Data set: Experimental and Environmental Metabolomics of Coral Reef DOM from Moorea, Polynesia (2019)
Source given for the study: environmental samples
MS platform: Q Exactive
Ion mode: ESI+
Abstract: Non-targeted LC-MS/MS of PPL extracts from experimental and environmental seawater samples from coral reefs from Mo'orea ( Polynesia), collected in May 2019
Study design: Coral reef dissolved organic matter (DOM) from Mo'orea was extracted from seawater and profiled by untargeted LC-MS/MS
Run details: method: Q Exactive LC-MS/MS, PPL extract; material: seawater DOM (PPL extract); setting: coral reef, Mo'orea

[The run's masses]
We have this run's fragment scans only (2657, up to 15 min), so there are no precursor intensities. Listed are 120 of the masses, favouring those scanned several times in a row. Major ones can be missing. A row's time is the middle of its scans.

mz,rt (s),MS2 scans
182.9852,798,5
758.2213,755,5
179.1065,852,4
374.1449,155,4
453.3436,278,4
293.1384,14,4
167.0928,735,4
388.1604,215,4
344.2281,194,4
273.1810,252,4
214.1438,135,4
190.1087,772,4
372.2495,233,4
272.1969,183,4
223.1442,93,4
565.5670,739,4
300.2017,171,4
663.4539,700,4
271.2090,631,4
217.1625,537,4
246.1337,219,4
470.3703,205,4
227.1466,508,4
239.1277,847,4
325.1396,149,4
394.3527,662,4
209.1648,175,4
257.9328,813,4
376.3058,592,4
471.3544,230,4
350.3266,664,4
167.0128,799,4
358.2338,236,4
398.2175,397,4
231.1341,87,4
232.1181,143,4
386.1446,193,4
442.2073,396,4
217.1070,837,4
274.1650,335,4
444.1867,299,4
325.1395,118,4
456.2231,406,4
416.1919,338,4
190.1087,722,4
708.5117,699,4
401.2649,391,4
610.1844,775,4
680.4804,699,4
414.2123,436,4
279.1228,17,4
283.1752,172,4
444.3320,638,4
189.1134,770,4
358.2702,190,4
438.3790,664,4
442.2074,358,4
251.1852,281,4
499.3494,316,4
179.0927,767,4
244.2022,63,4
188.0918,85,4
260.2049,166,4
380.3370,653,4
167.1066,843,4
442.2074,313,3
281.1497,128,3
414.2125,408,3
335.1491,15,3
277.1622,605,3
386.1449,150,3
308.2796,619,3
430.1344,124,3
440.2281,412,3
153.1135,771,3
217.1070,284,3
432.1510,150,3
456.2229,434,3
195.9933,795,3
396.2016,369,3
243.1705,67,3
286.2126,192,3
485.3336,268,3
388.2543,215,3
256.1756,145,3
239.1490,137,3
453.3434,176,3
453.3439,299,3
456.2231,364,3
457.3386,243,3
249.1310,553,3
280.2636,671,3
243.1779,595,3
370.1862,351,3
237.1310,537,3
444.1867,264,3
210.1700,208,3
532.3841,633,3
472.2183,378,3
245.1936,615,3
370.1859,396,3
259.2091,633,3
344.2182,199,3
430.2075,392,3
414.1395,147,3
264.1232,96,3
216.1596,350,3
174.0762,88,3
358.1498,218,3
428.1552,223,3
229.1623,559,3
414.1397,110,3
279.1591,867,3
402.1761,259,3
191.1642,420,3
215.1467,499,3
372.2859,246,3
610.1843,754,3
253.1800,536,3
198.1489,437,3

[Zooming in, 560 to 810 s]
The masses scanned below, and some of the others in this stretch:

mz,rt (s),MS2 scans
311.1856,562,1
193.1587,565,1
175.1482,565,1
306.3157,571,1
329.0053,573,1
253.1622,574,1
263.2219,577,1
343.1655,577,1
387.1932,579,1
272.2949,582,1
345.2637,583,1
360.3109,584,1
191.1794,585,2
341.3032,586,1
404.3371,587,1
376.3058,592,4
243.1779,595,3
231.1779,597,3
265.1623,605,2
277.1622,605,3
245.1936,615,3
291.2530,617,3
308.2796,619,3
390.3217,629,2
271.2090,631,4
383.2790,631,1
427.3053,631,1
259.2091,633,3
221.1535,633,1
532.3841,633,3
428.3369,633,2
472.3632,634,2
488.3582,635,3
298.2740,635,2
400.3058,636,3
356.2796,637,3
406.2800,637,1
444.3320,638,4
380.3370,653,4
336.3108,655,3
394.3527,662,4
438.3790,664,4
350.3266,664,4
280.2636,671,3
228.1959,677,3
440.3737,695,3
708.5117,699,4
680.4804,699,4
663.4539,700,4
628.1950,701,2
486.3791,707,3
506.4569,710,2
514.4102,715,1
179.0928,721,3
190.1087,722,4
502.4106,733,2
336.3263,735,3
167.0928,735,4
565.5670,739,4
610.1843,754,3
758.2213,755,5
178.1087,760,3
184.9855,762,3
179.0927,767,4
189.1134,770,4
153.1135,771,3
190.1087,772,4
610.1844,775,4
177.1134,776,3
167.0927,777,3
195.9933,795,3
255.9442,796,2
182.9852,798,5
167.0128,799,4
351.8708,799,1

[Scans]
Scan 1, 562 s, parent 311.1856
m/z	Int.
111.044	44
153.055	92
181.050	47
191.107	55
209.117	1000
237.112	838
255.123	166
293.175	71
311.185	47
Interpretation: Likely formula C17H26O5 ([M+H]+, ion C17H27O5+).
Peak formulas, by exact mass: 111.044: C6H7O2+; 153.055: C8H9O3+; 181.050: C9H9O4+; 191.107: C12H15O2+; 209.117: C12H17O3+; 237.112: C13H17O4+; 255.123: C13H19O5+; 293.175: C17H25O4+; 311.185: C17H27O5+ (precursor)

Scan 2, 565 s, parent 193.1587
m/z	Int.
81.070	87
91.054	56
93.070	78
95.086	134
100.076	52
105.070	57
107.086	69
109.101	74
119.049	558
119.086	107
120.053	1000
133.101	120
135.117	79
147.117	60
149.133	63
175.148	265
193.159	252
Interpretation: The ion is C13H21O+. May be an in-source fragment.

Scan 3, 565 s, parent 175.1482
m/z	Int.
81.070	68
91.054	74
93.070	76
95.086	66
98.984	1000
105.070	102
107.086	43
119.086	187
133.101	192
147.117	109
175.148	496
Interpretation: The ion is C13H19+.

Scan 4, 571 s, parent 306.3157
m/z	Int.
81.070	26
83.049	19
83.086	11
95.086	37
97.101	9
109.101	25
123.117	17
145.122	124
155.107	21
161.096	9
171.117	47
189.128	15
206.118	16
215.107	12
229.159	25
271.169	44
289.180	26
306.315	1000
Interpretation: By mass alone: 123.117 C9H15+, 109.101 C8H13+, 97.101 C7H13+, 95.086 C7H11+, 83.086 C6H11+, 83.049 C5H7O+, 81.070 C6H9+.

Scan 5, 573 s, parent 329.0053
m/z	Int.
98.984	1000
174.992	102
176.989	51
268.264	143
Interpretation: Best ion formula, uncertain: C9H19Cl3O4P+. The selected precursor is its M+2 isotope peak.

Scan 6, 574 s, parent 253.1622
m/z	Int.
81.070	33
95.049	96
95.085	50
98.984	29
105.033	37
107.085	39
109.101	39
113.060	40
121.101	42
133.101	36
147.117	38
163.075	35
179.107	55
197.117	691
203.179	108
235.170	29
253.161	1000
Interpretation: By mass alone: 147.117 C11H15+, 133.101 C10H13+, 121.101 C9H13+, 109.101 C8H13+, 107.085 C8H11+, 95.085 C7H11+, 95.049 C6H7O+.

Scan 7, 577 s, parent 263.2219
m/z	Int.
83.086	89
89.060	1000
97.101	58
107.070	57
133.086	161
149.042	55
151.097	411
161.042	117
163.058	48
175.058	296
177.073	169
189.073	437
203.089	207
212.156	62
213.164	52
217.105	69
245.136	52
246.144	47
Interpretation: Likely formula C14H30O4 ([M+H]+, ion C14H31O4+). This scan alone may not settle the call.
Chance of each structure for C14H30O4 [M+H]+: 2-[2-(2-octoxyethoxy)ethoxy]ethanol, CCCCCCCCOCCOCCOCCO 0.18; not listed 0.82
Peak formulas, by exact mass: 83.086: C6H11+; 97.101: C7H13+; 107.070: C4H11O3+; 151.097: C6H15O4+

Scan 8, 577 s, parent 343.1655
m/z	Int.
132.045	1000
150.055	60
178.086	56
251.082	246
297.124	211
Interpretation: [M+H]+ of C19H22N2O4; a weak lead is CCOC(=O)Nc1ccccc1Cc1ccccc1NC(=O)OCC or something close to it. Likely class: Benzene and substituted derivatives.
Chance of each structure for C19H22N2O4 [M+H]+: CCOC(=O)Nc1ccccc1Cc1ccccc1NC(=O)OCC 0.32; CCOC(=O)Nc1ccc(Cc2ccc(NC(=O)OCC)cc2)cc1 0.26; CCOC(=O)Nc1ccc(Cc2ccccc2NC(=O)OCC)cc1 0.06; not listed 0.36
Peak formulas, by exact mass: 132.045: C8H6NO+; 150.055: C8H8NO2+; 178.086: C10H12NO2+; 297.124: C17H17N2O3+

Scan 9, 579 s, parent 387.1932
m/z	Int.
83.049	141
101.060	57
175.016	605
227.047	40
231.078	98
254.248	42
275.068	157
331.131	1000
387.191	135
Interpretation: Likely formula C21H26N2O5 ([M+H]+, ion C21H27N2O5+).

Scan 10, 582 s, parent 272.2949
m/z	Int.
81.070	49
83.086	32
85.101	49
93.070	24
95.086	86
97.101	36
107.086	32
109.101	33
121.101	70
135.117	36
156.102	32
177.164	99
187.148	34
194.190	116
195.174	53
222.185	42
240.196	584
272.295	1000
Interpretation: The ion is C17H38NO+. This scan alone may not settle the call.

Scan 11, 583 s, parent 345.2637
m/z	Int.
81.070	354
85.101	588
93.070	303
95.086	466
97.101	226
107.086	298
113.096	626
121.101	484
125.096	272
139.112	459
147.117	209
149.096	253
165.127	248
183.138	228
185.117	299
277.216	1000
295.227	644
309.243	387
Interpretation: Tentatively the lipid FA 18:1;O3 methyl ester (C19H36O5, [M+H]+).
Peak formulas, by exact mass: 81.070: C6H9+; 85.101: C6H13+; 93.070: C7H9+; 95.086: C7H11+; 97.101: C7H13+; 107.086: C8H11+; 113.096: C7H13O+; 121.101: C9H13+; 125.096: C8H13O+; 139.112: C9H15O+; 147.117: C11H15+; 149.096: C10H13O+; 165.127: C11H17O+; 183.138: C11H19O2+; 185.117: C10H17O3+; 277.216: C18H29O2+; 295.227: C18H31O3+; 309.243: C19H33O3+

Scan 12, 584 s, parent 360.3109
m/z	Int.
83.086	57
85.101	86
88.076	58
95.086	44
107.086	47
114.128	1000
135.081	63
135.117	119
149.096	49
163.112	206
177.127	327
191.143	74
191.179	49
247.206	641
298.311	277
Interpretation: Best ion formula, uncertain: C20H42NO4+. This scan alone may not settle the call.
Peak formulas, by exact mass: 83.086: C6H11+; 85.101: C6H13+; 95.086: C7H11+; 107.086: C8H11+; 135.081: C9H11O+; 135.117: C10H15+; 149.096: C10H13O+; 163.112: C11H15O+; 177.127: C12H17O+; 191.143: C13H19O+; 191.179: C14H23+; 247.206: C17H27O+; 298.311: C19H40NO+

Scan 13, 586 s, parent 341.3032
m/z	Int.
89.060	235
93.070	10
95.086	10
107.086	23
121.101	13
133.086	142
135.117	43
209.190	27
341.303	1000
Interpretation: By mass alone: 135.117 C10H15+, 133.086 C6H13O3+, 121.101 C9H13+, 107.086 C8H11+, 89.060 C4H9O2+.

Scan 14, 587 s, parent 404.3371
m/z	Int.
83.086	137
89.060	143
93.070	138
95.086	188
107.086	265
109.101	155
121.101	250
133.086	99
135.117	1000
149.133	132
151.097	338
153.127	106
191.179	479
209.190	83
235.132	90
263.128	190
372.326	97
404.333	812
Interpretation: Formula candidates: C22H46NO5+ 0.65. If C22H46NO5+: assigned ions: 209.190 C14H25O+, 191.179 C14H23+, 153.127 C10H17O+, 151.097 C6H15O4+, 149.133 C11H17+, 135.117 C10H15+, 121.101 C9H13+, 109.101 C8H13+, 107.086 C8H11+, 95.086 C7H11+, 93.070 C7H9+, 83.086 C6H11+.

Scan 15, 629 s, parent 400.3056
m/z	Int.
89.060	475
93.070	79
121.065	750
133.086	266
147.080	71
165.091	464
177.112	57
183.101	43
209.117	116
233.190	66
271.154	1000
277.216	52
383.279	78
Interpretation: [M+NH4]+ of C22H38O5, probably Triton X-45(n=4), CC(C)(C)CC(C)(C)c1ccc(OCCOCCOCCOCCO)cc1.
Chance of each structure for C22H38O5 [M+NH4]+: Triton X-45(n=4), CC(C)(C)CC(C)(C)c1ccc(OCCOCCOCCOCCO)cc1 0.79; not listed 0.21
Peak formulas, by exact mass: 93.070: C7H9+; 121.065: C8H9O+; 147.080: C10H11O+; 165.091: C10H13O2+; 183.101: C10H15O3+; 209.117: C12H17O3+; 271.154: C14H23O5+ (piece *c1ccc(OCCOCCOCCOCCO)cc1); 383.279: C22H39O5+

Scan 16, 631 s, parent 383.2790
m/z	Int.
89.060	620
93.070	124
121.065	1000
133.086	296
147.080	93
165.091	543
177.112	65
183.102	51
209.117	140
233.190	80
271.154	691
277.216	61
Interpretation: Elutes with scan 15, and together they fit one molecule, C22H38O5, as [M+NH4]+ there and [M+H]+ here. That would make the ion C22H39O5+.
Peak formulas, by exact mass: 93.070: C7H9+; 121.065: C8H9O+; 147.080: C10H11O+; 165.091: C10H13O2+; 183.102: C10H15O3+; 209.117: C12H17O3+; 233.190: C16H25O+; 271.154: C14H23O5+; 277.216: C18H29O2+

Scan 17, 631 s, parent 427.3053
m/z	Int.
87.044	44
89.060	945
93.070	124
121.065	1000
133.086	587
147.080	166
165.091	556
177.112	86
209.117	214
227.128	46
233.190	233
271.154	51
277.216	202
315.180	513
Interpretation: The ion is C24H43O6+. Likely class: Benzene and substituted derivatives.
Peak formulas, by exact mass: 87.044: C4H7O2+; 93.070: C7H9+; 121.065: C8H9O+; 147.080: C10H11O+; 165.091: C10H13O2+; 209.117: C12H17O3+; 227.128: C12H19O4+; 233.190: C16H25O+; 271.154: C14H23O5+; 277.216: C18H29O2+; 315.180: C16H27O6+

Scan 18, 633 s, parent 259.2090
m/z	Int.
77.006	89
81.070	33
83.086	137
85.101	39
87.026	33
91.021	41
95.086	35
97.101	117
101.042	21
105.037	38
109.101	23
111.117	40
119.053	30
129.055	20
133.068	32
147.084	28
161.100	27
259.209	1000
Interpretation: Likely formula C15H30OS ([M+H]+, ion C15H31OS+).
Peak formulas, by exact mass: 77.006: C2H5OS+; 81.070: C6H9+; 83.086: C6H11+; 85.101: C6H13+; 87.026: C4H7S+; 91.021: C3H7OS+; 95.086: C7H11+; 97.101: C7H13+; 101.042: C5H9S+; 105.037: C4H9OS+; 109.101: C8H13+; 111.117: C8H15+; 119.053: C5H11OS+; 133.068: C6H13OS+; 147.084: C7H15OS+; 161.100: C8H17OS+; 259.209: C15H31OS+ (precursor)

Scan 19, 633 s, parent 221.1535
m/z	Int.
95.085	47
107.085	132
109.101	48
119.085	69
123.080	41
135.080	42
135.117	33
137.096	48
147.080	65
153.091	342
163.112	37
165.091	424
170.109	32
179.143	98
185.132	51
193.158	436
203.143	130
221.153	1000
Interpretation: The ion is C14H21O2+.
Peak formulas, by exact mass: 95.085: C7H11+; 107.085: C8H11+; 109.101: C8H13+; 119.085: C9H11+; 123.080: C8H11O+; 135.080: C9H11O+; 135.117: C10H15+; 137.096: C9H13O+; 147.080: C10H11O+; 153.091: C9H13O2+; 163.112: C11H15O+; 165.091: C10H13O2+; 179.143: C12H19O+; 185.132: C14H17+; 193.158: C13H21O+; 203.143: C14H19O+; 221.153: C14H21O2+ (precursor)

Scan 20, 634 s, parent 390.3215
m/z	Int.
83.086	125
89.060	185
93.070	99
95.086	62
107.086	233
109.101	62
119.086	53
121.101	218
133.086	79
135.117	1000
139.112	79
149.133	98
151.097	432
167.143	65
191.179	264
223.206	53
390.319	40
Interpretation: Likely formula C21H40O5 ([M+NH4]+, ion C21H44NO5+).
Peak formulas, by exact mass: 83.086: C6H11+; 93.070: C7H9+; 95.086: C7H11+; 107.086: C8H11+; 109.101: C8H13+; 119.086: C9H11+; 121.101: C9H13+; 135.117: C10H15+; 139.112: C9H15O+; 149.133: C11H17+; 151.097: C6H15O4+; 167.143: C11H19O+; 191.179: C14H23+; 390.319: C21H44NO5+ (precursor)

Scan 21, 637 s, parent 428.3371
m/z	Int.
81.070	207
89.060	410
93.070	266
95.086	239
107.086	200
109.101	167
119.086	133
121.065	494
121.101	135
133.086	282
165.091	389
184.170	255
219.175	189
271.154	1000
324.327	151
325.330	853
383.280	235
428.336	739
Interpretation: The ion is C24H46NO5+.
Peak formulas, by exact mass: 81.070: C6H9+; 93.070: C7H9+; 95.086: C7H11+; 107.086: C8H11+; 109.101: C8H13+; 119.086: C9H11+; 121.065: C8H9O+; 121.101: C9H13+; 165.091: C10H13O2+; 184.170: C11H22NO+; 219.175: C15H23O+; 271.154: C14H23O5+; 324.327: C21H42NO+; 383.280: C22H39O5+; 428.336: C24H46NO5+ (precursor)

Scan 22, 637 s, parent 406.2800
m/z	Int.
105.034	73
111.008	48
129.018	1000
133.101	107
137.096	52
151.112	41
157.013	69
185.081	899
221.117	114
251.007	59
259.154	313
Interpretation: Likely formula C20H36O7 ([M+NH4]+, ion C20H40NO7+). Likely class: Carboxylic acids and derivatives.
Chance of each structure for C20H36O7 [M+NH4]+: CCCCCCOC(=O)C(O)(CC(=O)OCCCC)CC(=O)OCCCC 0.28; CCCCCCOC(=O)CC(O)(CC(=O)OCCCC)C(=O)OCCCC (in silico) 0.15; tributyl 2-ethoxypropane-1,2,3-tricarboxylate, CCCCOC(=O)CC(CC(=O)OCCCC)(OCC)C(=O)OCCCC 0.04; not listed 0.53
Peak formulas, by exact mass: 105.034: C7H5O+; 111.008: C5H3O3+; 129.018: C5H5O4+; 133.101: C10H13+; 137.096: C9H13O+; 151.112: C10H15O+; 157.013: C6H5O5+; 185.081: C9H13O4+; 221.117: C13H17O3+; 259.154: C13H23O5+

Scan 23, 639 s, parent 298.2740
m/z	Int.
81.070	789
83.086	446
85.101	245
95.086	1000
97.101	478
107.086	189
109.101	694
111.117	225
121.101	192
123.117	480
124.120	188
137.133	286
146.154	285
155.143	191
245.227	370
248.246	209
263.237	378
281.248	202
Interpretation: The ion is C18H36NO2+.
Peak formulas, by exact mass: 81.070: C6H9+; 83.086: C6H11+; 85.101: C6H13+; 95.086: C7H11+; 97.101: C7H13+; 107.086: C8H11+; 109.101: C8H13+; 111.117: C8H15+; 121.101: C9H13+; 123.117: C9H15+; 137.133: C10H17+; 155.143: C10H19O+; 245.227: C18H29+; 263.237: C18H31O+; 281.248: C18H33O2+

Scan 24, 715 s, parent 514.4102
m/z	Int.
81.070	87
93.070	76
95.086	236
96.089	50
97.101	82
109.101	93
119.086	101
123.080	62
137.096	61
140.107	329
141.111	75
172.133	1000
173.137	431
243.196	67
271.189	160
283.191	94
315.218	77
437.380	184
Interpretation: The ion is C29H56NO6+. This scan alone may not settle the call.
Peak formulas, by exact mass: 81.070: C6H9+; 93.070: C7H9+; 95.086: C7H11+; 97.101: C7H13+; 109.101: C8H13+; 119.086: C9H11+; 123.080: C8H11O+; 137.096: C9H13O+; 172.133: C9H18NO2+; 243.196: C14H27O3+; 283.191: C16H27O4+; 315.218: C17H31O5+

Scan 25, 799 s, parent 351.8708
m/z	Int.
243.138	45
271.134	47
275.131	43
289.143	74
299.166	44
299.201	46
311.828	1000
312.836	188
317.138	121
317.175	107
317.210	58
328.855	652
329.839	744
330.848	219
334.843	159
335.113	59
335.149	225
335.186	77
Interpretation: Reads as inorganic or metal-containing ion.

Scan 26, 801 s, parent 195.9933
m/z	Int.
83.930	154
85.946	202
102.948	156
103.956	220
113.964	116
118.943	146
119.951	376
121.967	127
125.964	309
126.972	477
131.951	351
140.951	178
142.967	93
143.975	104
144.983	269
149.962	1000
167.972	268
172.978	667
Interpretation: Reads as inorganic or metal-containing ion.

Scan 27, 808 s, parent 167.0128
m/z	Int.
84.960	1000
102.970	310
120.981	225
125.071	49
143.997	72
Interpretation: Reads as inorganic or metal-containing ion.

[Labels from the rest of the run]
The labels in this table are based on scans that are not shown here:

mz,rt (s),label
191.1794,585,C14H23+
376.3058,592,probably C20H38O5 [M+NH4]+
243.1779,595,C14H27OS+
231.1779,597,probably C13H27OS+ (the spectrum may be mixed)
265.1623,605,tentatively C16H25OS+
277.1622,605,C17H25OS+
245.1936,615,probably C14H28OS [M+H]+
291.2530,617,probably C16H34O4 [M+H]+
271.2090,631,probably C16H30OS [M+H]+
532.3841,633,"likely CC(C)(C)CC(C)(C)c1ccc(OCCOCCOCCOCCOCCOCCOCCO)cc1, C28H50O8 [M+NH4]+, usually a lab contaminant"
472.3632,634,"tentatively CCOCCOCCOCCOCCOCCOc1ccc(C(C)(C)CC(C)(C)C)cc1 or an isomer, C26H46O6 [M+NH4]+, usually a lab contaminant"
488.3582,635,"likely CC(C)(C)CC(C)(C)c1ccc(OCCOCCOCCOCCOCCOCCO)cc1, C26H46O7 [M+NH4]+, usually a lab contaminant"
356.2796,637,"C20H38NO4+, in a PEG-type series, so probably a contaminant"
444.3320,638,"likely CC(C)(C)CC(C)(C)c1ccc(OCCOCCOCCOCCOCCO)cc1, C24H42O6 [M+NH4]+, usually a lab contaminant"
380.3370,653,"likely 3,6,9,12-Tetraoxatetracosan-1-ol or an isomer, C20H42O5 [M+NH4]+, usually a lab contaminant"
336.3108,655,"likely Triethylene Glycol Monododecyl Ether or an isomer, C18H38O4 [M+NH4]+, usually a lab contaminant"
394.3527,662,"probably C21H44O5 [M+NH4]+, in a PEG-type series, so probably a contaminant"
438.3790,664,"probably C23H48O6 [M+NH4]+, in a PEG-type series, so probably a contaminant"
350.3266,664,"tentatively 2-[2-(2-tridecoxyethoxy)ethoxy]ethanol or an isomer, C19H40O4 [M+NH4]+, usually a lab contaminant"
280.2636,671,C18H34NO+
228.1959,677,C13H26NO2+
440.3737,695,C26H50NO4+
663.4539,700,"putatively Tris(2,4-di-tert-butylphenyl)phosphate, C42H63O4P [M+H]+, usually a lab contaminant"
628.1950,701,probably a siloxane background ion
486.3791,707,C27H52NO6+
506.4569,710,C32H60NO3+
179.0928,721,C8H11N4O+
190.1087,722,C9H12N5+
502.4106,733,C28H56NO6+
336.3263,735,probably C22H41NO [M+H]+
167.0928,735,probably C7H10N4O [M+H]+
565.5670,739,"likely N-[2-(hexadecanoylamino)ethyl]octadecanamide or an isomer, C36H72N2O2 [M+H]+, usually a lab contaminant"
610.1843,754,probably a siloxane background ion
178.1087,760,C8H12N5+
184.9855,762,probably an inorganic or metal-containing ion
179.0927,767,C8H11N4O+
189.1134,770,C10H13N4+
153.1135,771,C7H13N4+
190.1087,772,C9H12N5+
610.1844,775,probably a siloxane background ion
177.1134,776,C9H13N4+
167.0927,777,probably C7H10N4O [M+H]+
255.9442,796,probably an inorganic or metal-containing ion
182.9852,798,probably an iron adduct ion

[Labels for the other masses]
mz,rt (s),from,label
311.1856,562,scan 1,probably C17H26O5 [M+H]+
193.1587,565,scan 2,probably C13H21O+
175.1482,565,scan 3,probably C13H19+
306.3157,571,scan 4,unknown
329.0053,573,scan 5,perhaps an isotope peak of C9H19Cl3O4P+
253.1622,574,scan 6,unknown
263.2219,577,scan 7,probably C14H30O4 [M+H]+
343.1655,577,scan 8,"tentatively CCOC(=O)Nc1ccccc1Cc1ccccc1NC(=O)OCC or an isomer, C19H22N2O4 [M+H]+, usually a lab contaminant"
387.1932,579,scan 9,probably C21H26N2O5 [M+H]+
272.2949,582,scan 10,probably C17H38NO+
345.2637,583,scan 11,"tentatively FA 18:1;O3 methyl ester, C19H36O5 [M+H]+"
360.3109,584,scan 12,tentatively C20H42NO4+
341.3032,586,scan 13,unknown
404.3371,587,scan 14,unknown
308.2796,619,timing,probably [M+NH4]+ of the molecule that gives 291.2530 (C16H34O4)
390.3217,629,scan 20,probably C21H40O5 [M+NH4]+
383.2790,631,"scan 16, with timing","probably [M+H]+ of the molecule that gives 400.3058 (likely Triton X-45(n=4)), usually a lab contaminant"
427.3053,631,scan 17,C24H43O6+
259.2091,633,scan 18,probably C15H30OS [M+H]+
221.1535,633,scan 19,C14H21O2+
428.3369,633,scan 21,"C24H46NO5+, in a PEG-type series, so probably a contaminant"
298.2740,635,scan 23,C18H36NO2+
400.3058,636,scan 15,"likely Triton X-45(n=4), C22H38O5 [M+NH4]+, usually a lab contaminant"
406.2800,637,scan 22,probably C20H36O7 [M+NH4]+
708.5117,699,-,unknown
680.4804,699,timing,"probably [M+NH4]+ of the molecule that gives 663.4539 (putatively Tris(2,4-di-tert-butylphenyl)phosphate), usually a lab contaminant"
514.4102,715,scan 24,probably C29H56NO6+
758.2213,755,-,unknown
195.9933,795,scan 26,probably an inorganic or metal-containing ion
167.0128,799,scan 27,probably an inorganic or metal-containing ion
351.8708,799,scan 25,probably an inorganic or metal-containing ion

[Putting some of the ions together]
- At 617 s, 2 masses probably come from one molecule, C16H34O4: 291.2530 [M+H]+ and 308.2796 [M+NH4]+.
- At 636 s, 2 masses probably come from one molecule, likely Triton X-45(n=4) (C22H38O5), usually a lab contaminant: 400.3058 [M+NH4]+ and 383.2790 [M+H]+.
- At 700 s, 2 masses probably come from one molecule, putatively Tris(2,4-di-tert-butylphenyl)phosphate (C42H63O4P), usually a lab contaminant: 663.4539 [M+H]+ and 680.4804 [M+NH4]+.